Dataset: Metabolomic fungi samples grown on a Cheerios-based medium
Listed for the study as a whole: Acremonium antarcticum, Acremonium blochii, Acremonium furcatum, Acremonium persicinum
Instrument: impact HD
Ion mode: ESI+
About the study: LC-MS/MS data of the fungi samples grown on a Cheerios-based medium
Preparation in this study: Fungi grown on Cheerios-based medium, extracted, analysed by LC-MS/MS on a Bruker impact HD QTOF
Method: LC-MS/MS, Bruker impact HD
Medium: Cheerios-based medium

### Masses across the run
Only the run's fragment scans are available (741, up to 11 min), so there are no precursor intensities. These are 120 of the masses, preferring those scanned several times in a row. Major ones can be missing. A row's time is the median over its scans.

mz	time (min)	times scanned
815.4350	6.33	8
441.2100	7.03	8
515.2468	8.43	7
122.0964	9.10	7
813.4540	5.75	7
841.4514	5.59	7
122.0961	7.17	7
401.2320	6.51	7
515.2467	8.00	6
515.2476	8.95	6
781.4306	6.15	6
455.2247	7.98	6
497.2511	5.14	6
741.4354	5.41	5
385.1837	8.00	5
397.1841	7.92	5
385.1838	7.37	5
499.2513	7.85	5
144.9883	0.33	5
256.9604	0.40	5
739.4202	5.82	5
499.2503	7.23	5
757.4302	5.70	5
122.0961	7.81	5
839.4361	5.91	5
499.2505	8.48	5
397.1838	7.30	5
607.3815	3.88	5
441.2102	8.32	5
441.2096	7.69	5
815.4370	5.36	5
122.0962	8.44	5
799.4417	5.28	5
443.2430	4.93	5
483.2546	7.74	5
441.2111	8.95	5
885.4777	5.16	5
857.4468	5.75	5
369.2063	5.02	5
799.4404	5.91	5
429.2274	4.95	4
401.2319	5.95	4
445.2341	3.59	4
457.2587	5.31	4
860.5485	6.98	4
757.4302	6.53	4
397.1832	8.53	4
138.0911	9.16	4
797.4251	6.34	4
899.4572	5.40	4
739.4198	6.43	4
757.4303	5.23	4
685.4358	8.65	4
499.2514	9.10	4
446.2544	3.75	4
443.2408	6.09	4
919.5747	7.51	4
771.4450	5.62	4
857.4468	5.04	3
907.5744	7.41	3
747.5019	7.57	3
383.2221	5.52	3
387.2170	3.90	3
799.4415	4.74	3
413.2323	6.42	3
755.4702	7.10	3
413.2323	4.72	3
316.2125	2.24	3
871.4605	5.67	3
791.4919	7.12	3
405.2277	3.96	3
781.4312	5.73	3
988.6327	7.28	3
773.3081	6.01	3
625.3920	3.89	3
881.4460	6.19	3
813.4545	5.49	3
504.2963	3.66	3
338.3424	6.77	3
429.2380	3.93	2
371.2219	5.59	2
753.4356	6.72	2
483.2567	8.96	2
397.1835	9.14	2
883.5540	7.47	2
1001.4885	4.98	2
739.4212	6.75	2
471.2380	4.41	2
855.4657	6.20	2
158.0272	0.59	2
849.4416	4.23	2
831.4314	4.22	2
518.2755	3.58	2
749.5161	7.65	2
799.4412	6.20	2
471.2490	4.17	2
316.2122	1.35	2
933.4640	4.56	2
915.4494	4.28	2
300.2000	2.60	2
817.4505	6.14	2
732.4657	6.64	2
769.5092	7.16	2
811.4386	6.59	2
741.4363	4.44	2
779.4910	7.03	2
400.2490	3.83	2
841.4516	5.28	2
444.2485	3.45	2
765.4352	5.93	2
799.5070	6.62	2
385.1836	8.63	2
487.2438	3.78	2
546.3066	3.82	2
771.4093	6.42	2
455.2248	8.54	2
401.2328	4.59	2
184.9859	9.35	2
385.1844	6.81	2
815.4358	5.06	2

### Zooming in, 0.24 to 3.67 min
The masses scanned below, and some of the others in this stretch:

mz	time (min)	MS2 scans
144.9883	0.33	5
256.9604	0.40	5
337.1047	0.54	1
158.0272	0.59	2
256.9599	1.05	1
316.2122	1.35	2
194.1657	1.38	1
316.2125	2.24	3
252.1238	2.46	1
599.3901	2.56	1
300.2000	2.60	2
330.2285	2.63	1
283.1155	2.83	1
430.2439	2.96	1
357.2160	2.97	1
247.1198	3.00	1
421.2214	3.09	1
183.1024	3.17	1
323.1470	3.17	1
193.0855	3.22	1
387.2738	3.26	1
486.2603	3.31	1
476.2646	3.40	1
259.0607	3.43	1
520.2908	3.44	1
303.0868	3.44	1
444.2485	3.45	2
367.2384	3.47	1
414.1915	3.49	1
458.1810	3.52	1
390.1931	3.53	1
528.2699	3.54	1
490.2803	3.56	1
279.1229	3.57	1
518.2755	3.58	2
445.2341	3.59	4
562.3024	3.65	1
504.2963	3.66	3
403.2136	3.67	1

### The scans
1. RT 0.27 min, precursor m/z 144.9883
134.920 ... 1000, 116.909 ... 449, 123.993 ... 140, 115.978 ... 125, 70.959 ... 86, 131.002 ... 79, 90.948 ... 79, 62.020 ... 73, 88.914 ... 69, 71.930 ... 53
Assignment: Likely inorganic or metal-containing ion.

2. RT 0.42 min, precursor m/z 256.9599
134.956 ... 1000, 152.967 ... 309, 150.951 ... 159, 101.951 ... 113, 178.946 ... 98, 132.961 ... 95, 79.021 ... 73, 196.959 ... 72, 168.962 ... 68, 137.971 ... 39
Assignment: Likely inorganic or metal-containing ion.

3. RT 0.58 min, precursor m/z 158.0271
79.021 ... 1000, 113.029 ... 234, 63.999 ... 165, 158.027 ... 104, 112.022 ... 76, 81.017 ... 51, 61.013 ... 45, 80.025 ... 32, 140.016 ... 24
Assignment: Likely formula C6H7NO2S ([M+H]+, ion C6H8NO2S+).

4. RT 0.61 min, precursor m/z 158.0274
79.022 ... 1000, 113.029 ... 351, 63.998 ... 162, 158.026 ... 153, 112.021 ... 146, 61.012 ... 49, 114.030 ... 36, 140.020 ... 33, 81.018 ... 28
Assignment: Likely formula C6H7NO2S ([M+H]+, ion C6H8NO2S+).

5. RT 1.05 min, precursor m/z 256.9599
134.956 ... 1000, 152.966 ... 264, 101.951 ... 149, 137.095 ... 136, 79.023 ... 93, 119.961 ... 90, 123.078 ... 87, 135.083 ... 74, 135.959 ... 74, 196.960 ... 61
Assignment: Likely inorganic or metal-containing ion.

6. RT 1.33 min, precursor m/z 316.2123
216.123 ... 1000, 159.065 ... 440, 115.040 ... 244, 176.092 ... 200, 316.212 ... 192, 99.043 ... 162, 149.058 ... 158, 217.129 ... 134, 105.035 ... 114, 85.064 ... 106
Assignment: Tentatively COC(=O)CCC(=O)OCCN1C(C)(C)CC(O)CC1(C)C (C16H29NO5, [M+H]+).
Structure candidates for C16H29NO5 [M+H]+, most likely first:
- COC(=O)CCC(=O)OCCN1C(C)(C)CC(O)CC1(C)C, p=0.53
- C=C(CC(=O)OC)OOCCN1C(C)(C)CC(O)CC1(C)C, p=0.06
- COC(=O)CCC(=O)OCCN1C(C)(C)CCC(O)C1(C)C, p=0.03
- none of these, p=0.38
Peaks:
- m/z 316.212 C16H30NO5+ (precursor)
- m/z 216.123 C10H18NO4+
- m/z 176.092 C7H14NO4+
- m/z 159.065 C7H11O4+
- m/z 149.058 C9H9O2+
- m/z 115.040 C5H7O3+
- m/z 99.043 C5H7O2+
- m/z 85.064 C5H9O+

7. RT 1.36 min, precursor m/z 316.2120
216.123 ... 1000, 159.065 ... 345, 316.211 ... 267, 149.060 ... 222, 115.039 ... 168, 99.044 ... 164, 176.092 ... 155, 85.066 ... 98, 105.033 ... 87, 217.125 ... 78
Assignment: Tentatively COC(=O)CCC(=O)OCCN1C(C)(C)CC(O)CC1(C)C (C16H29NO5, [M+H]+). Class: Fatty Acyls.
Structure candidates for C16H29NO5 [M+H]+, most likely first:
- COC(=O)CCC(=O)OCCN1C(C)(C)CC(O)CC1(C)C, p=0.70
- C=C(CC(=O)OC)OOCCN1C(C)(C)CC(O)CC1(C)C, p=0.03
- none of these, p=0.27
Peaks:
- m/z 316.211 C16H30NO5+ (precursor)
- m/z 216.123 C10H18NO4+
- m/z 176.092 C7H14NO4+
- m/z 159.065 C7H11O4+
- m/z 149.060 C9H9O2+
- m/z 115.039 C5H7O3+
- m/z 105.033 C7H5O+
- m/z 99.044 C5H7O2+
- m/z 85.066 C5H9O+

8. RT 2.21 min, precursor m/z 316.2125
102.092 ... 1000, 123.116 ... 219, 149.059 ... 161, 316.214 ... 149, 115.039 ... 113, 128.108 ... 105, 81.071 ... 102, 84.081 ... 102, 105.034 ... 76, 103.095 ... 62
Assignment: Likely formula C16H29NO5 ([M+H]+, ion C16H30NO5+). Class: Fatty Acyls.
Structure candidates for C16H29NO5 [M+H]+, most likely first:
- COC(=O)CCC(=O)OCCN1C(C)(C)CC(O)CC1(C)C, p=0.11
- CC1(C)CC(OC(=O)CCCC(=O)O)CC(C)(C)N1CCO (in silico), p=0.03
- COC(=O)CCC(=O)OC1CC(C)(C)N(CCO)C(C)(C)C1 (in silico), p=0.03
- none of these, p=0.83
Peaks:
- m/z 316.214 C16H30NO5+ (precursor)
- m/z 149.059 C9H9O2+
- m/z 123.116 C9H15+
- m/z 115.039 C5H7O3+
- m/z 105.034 C7H5O+
- m/z 102.092 C5H12NO+
- m/z 84.081 C5H10N+
- m/z 81.071 C6H9+

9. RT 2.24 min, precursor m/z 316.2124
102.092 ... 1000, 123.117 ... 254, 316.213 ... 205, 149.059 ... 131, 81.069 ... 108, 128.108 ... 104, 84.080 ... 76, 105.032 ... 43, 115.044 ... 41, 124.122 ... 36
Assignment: Likely formula C16H29NO5 ([M+H]+, ion C16H30NO5+). Class: Fatty Acyls.
Structure candidates for C16H29NO5 [M+H]+, most likely first:
- COC(=O)CCC(=O)OCCN1C(C)(C)CC(O)CC1(C)C, p=0.11
- CC1(C)CC(OC(=O)CCCC(=O)O)CC(C)(C)N1CCO (in silico), p=0.03
- COC(=O)CCC(=O)OC1CC(C)(C)N(CCO)C(C)(C)C1 (in silico), p=0.03
- none of these, p=0.83
Peaks:
- m/z 316.213 C16H30NO5+ (precursor)
- m/z 149.059 C9H9O2+
- m/z 128.108 C7H14NO+
- m/z 123.117 C9H15+
- m/z 102.092 C5H12NO+
- m/z 84.080 C5H10N+
- m/z 81.069 C6H9+

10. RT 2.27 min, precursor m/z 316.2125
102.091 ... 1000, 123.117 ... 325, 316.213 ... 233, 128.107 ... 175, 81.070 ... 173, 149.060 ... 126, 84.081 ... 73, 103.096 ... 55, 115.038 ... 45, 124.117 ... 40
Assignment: Likely formula C16H29NO5 ([M+H]+, ion C16H30NO5+). Class: Fatty Acyls.
Structure candidates for C16H29NO5 [M+H]+, most likely first:
- COC(=O)CCC(=O)OCCN1C(C)(C)CC(O)CC1(C)C, p=0.11
- CC1(C)CC(OC(=O)CCCC(=O)O)CC(C)(C)N1CCO (in silico), p=0.03
- COC(=O)CCC(=O)OC1CC(C)(C)N(CCO)C(C)(C)C1 (in silico), p=0.03
- none of these, p=0.83
Peaks:
- m/z 316.213 C16H30NO5+ (precursor)
- m/z 149.060 C9H9O2+
- m/z 128.107 C7H14NO+
- m/z 123.117 C9H15+
- m/z 115.038 C5H7O3+
- m/z 102.091 C5H12NO+
- m/z 84.081 C5H10N+
- m/z 81.070 C6H9+

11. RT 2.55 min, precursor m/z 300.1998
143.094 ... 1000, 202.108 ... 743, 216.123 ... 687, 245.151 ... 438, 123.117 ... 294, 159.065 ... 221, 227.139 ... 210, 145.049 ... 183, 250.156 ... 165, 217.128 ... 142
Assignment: Ion formula probably C12H30NO7+. The call may need more than this one scan.
Peaks:
- m/z 216.123 C10H18NO4+
- m/z 202.108 C9H16NO4+
- m/z 159.065 C7H11O4+
- m/z 145.049 C6H9O4+
- m/z 123.117 C9H15+

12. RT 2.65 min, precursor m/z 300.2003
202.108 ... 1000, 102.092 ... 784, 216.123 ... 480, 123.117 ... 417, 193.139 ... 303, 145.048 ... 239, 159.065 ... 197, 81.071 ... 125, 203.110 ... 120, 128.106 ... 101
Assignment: Reads as magnesium adduct ion (MgC12H31NO4Na+).

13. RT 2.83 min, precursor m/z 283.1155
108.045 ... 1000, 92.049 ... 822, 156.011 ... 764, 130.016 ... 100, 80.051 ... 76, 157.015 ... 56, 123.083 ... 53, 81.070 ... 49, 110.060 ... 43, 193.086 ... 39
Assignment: Ion formula probably C14H19O6+. This ion alone may not settle the call. Some main peaks are unassigned, so the spectrum may be mixed.

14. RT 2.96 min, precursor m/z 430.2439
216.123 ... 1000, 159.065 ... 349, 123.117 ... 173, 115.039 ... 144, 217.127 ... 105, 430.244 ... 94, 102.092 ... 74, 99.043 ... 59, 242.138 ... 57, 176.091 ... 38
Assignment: [M+H]+ of C21H35NO8, probably COC(=O)CCC(=O)OCCN1C(C)(C)CC(OC(=O)CCC(=O)OC)CC1(C)C. Class: Carboxylic acids and derivatives.
Structure candidates for C21H35NO8 [M+H]+, most likely first:
- COC(=O)CCC(=O)OCCN1C(C)(C)CC(OC(=O)CCC(=O)OC)CC1(C)C, p=0.78
- none of these, p=0.22
Peaks:
- m/z 430.244 C21H36NO8+ (precursor)
- m/z 242.138 C12H20NO4+
- m/z 216.123 C10H18NO4+
- m/z 159.065 C7H11O4+ (piece *CCOC(=O)CCC(=O)OC)
- m/z 123.117 C9H15+
- m/z 115.039 C5H7O3+ (piece *C(=O)CCC(=O)OC)
- m/z 102.092 C5H12NO+
- m/z 99.043 C5H7O2+

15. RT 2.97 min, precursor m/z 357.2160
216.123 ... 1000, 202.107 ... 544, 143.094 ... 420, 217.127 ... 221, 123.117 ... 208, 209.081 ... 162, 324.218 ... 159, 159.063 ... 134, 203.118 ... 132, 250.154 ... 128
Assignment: Reads as magnesium adduct ion (MgC17H34N2O2Cl+).

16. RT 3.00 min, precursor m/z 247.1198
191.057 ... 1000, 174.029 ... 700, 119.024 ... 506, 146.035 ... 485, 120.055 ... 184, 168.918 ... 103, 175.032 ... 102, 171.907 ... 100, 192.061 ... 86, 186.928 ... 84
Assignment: Ion formula probably C12H15N4O2+.
Peaks:
- m/z 191.057 C8H7N4O2+
- m/z 146.035 C7H4N3O+
- m/z 120.055 C6H6N3+

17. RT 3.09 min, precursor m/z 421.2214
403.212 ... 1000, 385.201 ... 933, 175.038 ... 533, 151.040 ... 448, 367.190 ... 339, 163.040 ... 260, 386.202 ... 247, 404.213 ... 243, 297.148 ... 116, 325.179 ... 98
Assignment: Likely formula C23H32O7 ([M+H]+, ion C23H33O7+).
Peaks:
- m/z 403.212 C23H31O6+
- m/z 385.201 C23H29O5+
- m/z 367.190 C23H27O4+
- m/z 325.179 C21H25O3+
- m/z 175.038 C10H7O3+
- m/z 163.040 C9H7O3+
- m/z 151.040 C8H7O3+

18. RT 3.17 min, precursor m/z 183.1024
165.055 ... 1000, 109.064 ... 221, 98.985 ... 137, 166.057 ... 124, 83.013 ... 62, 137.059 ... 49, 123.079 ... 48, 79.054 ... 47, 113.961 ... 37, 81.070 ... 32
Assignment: Ion formula probably C10H15O3+. This scan alone may not settle the call. Some main peaks are unassigned, so the spectrum may be mixed.

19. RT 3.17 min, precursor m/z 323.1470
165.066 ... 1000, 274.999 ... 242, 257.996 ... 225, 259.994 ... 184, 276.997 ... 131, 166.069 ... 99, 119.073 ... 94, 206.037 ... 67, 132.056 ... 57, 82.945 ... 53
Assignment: Ion formula probably C17H23O6+. This scan alone may not settle the call. Some main peaks are unassigned, so the spectrum may be mixed.

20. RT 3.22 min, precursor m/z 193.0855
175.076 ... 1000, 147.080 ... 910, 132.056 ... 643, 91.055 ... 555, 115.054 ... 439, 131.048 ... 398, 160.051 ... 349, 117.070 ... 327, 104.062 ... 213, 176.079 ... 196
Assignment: Likely formula C11H12O3 ([M+H]+, ion C11H13O3+).
Peaks:
- m/z 175.076 C11H11O2+
- m/z 147.080 C10H11O+
- m/z 117.070 C9H9+
- m/z 115.054 C9H7+
- m/z 91.055 C7H7+

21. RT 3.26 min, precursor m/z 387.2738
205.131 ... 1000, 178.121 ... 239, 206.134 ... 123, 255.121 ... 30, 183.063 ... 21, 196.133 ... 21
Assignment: Composition C20H36N4NaO2+; not identified further.
Peaks:
- m/z 205.131 C10H18N2NaO+
- m/z 178.121 C9H17NNaO+

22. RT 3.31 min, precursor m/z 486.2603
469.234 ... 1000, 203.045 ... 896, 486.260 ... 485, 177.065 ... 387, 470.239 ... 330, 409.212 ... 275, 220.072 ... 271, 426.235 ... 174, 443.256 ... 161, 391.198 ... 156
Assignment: Ion formula probably C26H36N3O6+.
Peaks:
- m/z 486.260 C26H36N3O6+ (precursor)
- m/z 469.234 C26H33N2O6+
- m/z 443.256 C25H35N2O5+
- m/z 426.235 C24H32N3O4+
- m/z 409.212 C24H29N2O4+
- m/z 220.072 C10H10N3O3+
- m/z 203.045 C10H7N2O3+
- m/z 177.065 C9H9N2O2+

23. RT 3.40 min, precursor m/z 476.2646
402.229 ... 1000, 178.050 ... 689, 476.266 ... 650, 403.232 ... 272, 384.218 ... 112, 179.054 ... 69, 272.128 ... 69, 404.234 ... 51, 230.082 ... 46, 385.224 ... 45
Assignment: Ion formula probably C26H38NO7+.
Peaks:
- m/z 476.266 C26H38NO7+ (precursor)
- m/z 402.229 C23H32NO5+
- m/z 384.218 C23H30NO4+
- m/z 272.128 C16H18NO3+
- m/z 230.082 C13H12NO3+
- m/z 178.050 C9H8NO3+

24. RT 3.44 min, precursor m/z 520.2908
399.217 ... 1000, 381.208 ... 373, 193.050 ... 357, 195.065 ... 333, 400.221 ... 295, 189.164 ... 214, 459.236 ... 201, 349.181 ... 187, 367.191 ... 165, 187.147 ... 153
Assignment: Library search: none. No confident formula.

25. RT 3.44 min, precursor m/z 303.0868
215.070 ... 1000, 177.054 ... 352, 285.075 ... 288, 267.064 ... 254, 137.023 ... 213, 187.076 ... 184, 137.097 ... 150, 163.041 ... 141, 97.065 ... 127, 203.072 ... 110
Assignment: Likely formula C16H14O6 ([M+H]+, ion C16H15O6+).
Structure candidates for C16H14O6 [M+H]+, most likely first:
- Botryorhodine D, Cc1cc(O)cc2c1Oc1c(CO)c(O)cc(C)c1C(=O)O2, p=0.21
- none of these, p=0.79
Peaks:
- m/z 285.075 C16H13O5+
- m/z 267.064 C16H11O4+
- m/z 215.070 C13H11O3+
- m/z 203.072 C12H11O3+
- m/z 187.076 C12H11O2+
- m/z 177.054 C10H9O3+
- m/z 137.023 C7H5O3+
- m/z 97.065 C6H9O+

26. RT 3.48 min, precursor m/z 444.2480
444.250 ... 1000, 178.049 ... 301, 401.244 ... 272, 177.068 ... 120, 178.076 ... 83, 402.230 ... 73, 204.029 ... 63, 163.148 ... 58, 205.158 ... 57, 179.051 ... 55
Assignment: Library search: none. No confident formula. Mass differences fit HNCO to 401.244. Small ions: 163.148 C12H19+.

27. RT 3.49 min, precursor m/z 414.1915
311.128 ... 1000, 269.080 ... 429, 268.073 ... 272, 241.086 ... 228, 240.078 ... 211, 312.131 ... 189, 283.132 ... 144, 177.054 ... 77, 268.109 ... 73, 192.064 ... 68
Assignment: Ion formula probably C23H28NO6+.
Peaks:
- m/z 311.128 C19H19O4+
- m/z 283.132 C18H19O3+
- m/z 269.080 C16H13O4+
- m/z 241.086 C15H13O3+
- m/z 192.064 C10H10NO3+
- m/z 177.054 C10H9O3+

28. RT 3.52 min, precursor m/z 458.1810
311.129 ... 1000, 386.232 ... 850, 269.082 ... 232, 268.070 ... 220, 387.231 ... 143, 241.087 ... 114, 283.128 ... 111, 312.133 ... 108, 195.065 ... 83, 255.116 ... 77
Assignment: Ion formula probably C23H25N5NaO4+. This ion alone may not settle the call.
Peaks:
- m/z 241.087 C15H13O3+

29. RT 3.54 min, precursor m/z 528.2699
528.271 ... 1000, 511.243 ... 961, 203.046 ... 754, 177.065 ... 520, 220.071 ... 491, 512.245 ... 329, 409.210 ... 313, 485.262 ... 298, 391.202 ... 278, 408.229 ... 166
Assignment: Ion formula probably C28H38N3O7+.
Peaks:
- m/z 528.271 C28H38N3O7+ (precursor)
- m/z 511.243 C28H35N2O7+
- m/z 485.262 C27H37N2O6+
- m/z 408.229 C24H30N3O3+
- m/z 391.202 C24H27N2O3+
- m/z 220.071 C10H10N3O3+
- m/z 203.046 C10H7N2O3+
- m/z 177.065 C9H9N2O2+

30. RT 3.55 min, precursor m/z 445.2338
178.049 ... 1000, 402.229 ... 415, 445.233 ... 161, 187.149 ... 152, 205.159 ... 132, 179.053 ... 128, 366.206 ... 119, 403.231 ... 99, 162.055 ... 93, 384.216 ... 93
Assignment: Likely formula C24H32N2O6 ([M+H]+, ion C24H33N2O6+). Class: Isoindoles and derivatives.
Structure candidates for C24H32N2O6 [M+H]+, most likely first:
- CC1CCC2C(C)(C)C(O)C(O)CC2(C)C12Cc1c(O)cc3c(c1O2)CN(C(N)=O)C3=O (in silico), p=0.19
- none of these, p=0.81
Peaks:
- m/z 445.233 C24H33N2O6+ (precursor)
- m/z 402.229 C23H32NO5+
- m/z 384.216 C23H30NO4+
- m/z 366.206 C23H28NO3+
- m/z 205.159 C14H21O+
- m/z 187.149 C14H19+
- m/z 178.049 C9H8NO3+
- m/z 162.055 C9H8NO2+

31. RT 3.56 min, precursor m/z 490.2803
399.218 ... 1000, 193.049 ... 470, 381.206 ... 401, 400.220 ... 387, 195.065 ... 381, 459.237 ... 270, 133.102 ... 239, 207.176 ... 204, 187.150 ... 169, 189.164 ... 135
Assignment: Likely formula C27H36O7 ([M+NH4]+, ion C27H40NO7+).
Peaks:
- m/z 459.237 C26H35O7+
- m/z 399.218 C24H31O5+
- m/z 381.206 C24H29O4+
- m/z 207.176 C14H23O+
- m/z 195.065 C10H11O4+
- m/z 193.049 C10H9O4+
- m/z 189.164 C14H21+
- m/z 187.150 C14H19+
- m/z 133.102 C10H13+

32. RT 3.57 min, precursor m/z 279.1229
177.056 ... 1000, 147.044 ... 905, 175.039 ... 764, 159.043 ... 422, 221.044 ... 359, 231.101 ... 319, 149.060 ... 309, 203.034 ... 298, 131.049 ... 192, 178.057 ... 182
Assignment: Likely formula C15H18O5 ([M+H]+, ion C15H19O5+).
Peaks:
- m/z 231.101 C14H15O3+
- m/z 221.044 C11H9O5+
- m/z 177.056 C10H9O3+
- m/z 175.039 C10H7O3+
- m/z 159.043 C10H7O2+
- m/z 149.060 C9H9O2+
- m/z 147.044 C9H7O2+
- m/z 131.049 C9H7O+

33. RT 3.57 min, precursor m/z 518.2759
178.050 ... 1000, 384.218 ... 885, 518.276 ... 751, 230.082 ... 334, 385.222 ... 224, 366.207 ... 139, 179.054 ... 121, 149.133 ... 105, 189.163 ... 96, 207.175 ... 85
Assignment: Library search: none. Ranked ion formulas (unconfirmed): C28H40NO8+, score 0.31. Small ions: 149.133 C11H17+.

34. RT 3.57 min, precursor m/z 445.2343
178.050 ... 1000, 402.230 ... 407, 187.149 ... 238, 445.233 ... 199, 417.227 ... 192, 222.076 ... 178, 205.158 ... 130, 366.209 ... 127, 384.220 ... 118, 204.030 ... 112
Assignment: Likely formula C24H32N2O6 ([M+H]+, ion C24H33N2O6+). Class: Isoindoles and derivatives.
Structure candidates for C24H32N2O6 [M+H]+, most likely first:
- CC1CCC2C(C)(C)C(O)C(O)CC2(C)C12Cc1c(O)cc3c(c1O2)CN(C(N)=O)C3=O (in silico), p=0.19
- none of these, p=0.81
Peaks:
- m/z 445.233 C24H33N2O6+ (precursor)
- m/z 402.230 C23H32NO5+
- m/z 384.220 C23H30NO4+
- m/z 366.209 C23H28NO3+
- m/z 222.076 C11H12NO4+
- m/z 205.158 C14H21O+
- m/z 204.030 C10H6NO4+
- m/z 187.149 C14H19+
- m/z 178.050 C9H8NO3+

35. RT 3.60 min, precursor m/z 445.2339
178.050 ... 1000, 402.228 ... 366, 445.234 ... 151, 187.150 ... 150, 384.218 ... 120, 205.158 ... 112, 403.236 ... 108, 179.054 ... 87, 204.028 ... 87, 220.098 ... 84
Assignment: Likely formula C24H32N2O6 ([M+H]+, ion C24H33N2O6+). Class: Isoindoles and derivatives.
Structure candidates for C24H32N2O6 [M+H]+, most likely first:
- CC1CCC2C(C)(C)C(O)C(O)CC2(C)C12Cc1c(O)cc3c(c1O2)CN(C(N)=O)C3=O (in silico), p=0.19
- none of these, p=0.81
Peaks:
- m/z 445.234 C24H33N2O6+ (precursor)
- m/z 402.228 C23H32NO5+
- m/z 384.218 C23H30NO4+
- m/z 220.098 C12H14NO3+
- m/z 205.158 C14H21O+
- m/z 204.028 C10H6NO4+
- m/z 178.050 C9H8NO3+

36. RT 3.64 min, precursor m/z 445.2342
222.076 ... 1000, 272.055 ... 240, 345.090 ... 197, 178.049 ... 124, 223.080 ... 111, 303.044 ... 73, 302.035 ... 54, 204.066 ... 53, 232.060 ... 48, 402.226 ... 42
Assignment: Ion formula probably C24H33N2O6+.
Peaks:
- m/z 402.226 C23H32NO5+
- m/z 272.055 C14H10NO5+
- m/z 232.060 C12H10NO4+
- m/z 222.076 C11H12NO4+
- m/z 204.066 C11H10NO3+
- m/z 178.049 C9H8NO3+

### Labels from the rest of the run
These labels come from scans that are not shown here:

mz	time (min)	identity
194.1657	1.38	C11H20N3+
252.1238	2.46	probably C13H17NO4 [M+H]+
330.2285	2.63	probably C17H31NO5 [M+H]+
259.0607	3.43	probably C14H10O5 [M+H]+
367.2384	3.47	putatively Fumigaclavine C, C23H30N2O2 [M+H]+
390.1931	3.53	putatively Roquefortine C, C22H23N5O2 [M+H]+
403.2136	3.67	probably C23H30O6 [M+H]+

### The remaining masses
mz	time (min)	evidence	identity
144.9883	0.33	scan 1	probably an inorganic or metal-containing ion
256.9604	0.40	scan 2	probably an inorganic or metal-containing ion
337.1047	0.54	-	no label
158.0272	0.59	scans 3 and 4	probably C6H7NO2S [M+H]+
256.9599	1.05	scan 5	probably an inorganic or metal-containing ion
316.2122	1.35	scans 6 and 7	tentatively COC(=O)CCC(=O)OCCN1C(C)(C)CC(O)CC1(C)C, C16H29NO5 [M+H]+, usually a lab contaminant
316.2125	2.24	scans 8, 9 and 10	probably C16H29NO5 [M+H]+
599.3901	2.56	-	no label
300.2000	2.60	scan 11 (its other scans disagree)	tentatively C12H30NO7+
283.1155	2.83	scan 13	tentatively C14H19O6+ (the spectrum may be mixed)
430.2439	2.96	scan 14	likely COC(=O)CCC(=O)OCCN1C(C)(C)CC(OC(=O)CCC(=O)OC)CC1(C)C, C21H35NO8 [M+H]+, usually a lab contaminant
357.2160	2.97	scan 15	probably a magnesium adduct ion
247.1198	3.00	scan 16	tentatively C12H15N4O2+
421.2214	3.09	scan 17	probably C23H32O7 [M+H]+
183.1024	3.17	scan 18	tentatively C10H15O3+ (the spectrum may be mixed)
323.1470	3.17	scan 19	tentatively C17H23O6+ (the spectrum may be mixed)
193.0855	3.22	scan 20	probably C11H12O3 [M+H]+
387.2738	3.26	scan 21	C20H36N4NaO2+
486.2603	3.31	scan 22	tentatively C26H36N3O6+
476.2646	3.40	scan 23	tentatively C26H38NO7+
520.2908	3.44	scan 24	no label
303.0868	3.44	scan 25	probably C16H14O6 [M+H]+
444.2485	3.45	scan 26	no label
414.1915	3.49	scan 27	tentatively C23H28NO6+
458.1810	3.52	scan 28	tentatively C23H25N5NaO4+
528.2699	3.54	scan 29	tentatively C28H38N3O7+
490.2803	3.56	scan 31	probably C27H36O7 [M+NH4]+
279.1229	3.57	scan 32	probably C15H18O5 [M+H]+
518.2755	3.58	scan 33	no label
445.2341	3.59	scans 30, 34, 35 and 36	probably C24H32N2O6 [M+H]+
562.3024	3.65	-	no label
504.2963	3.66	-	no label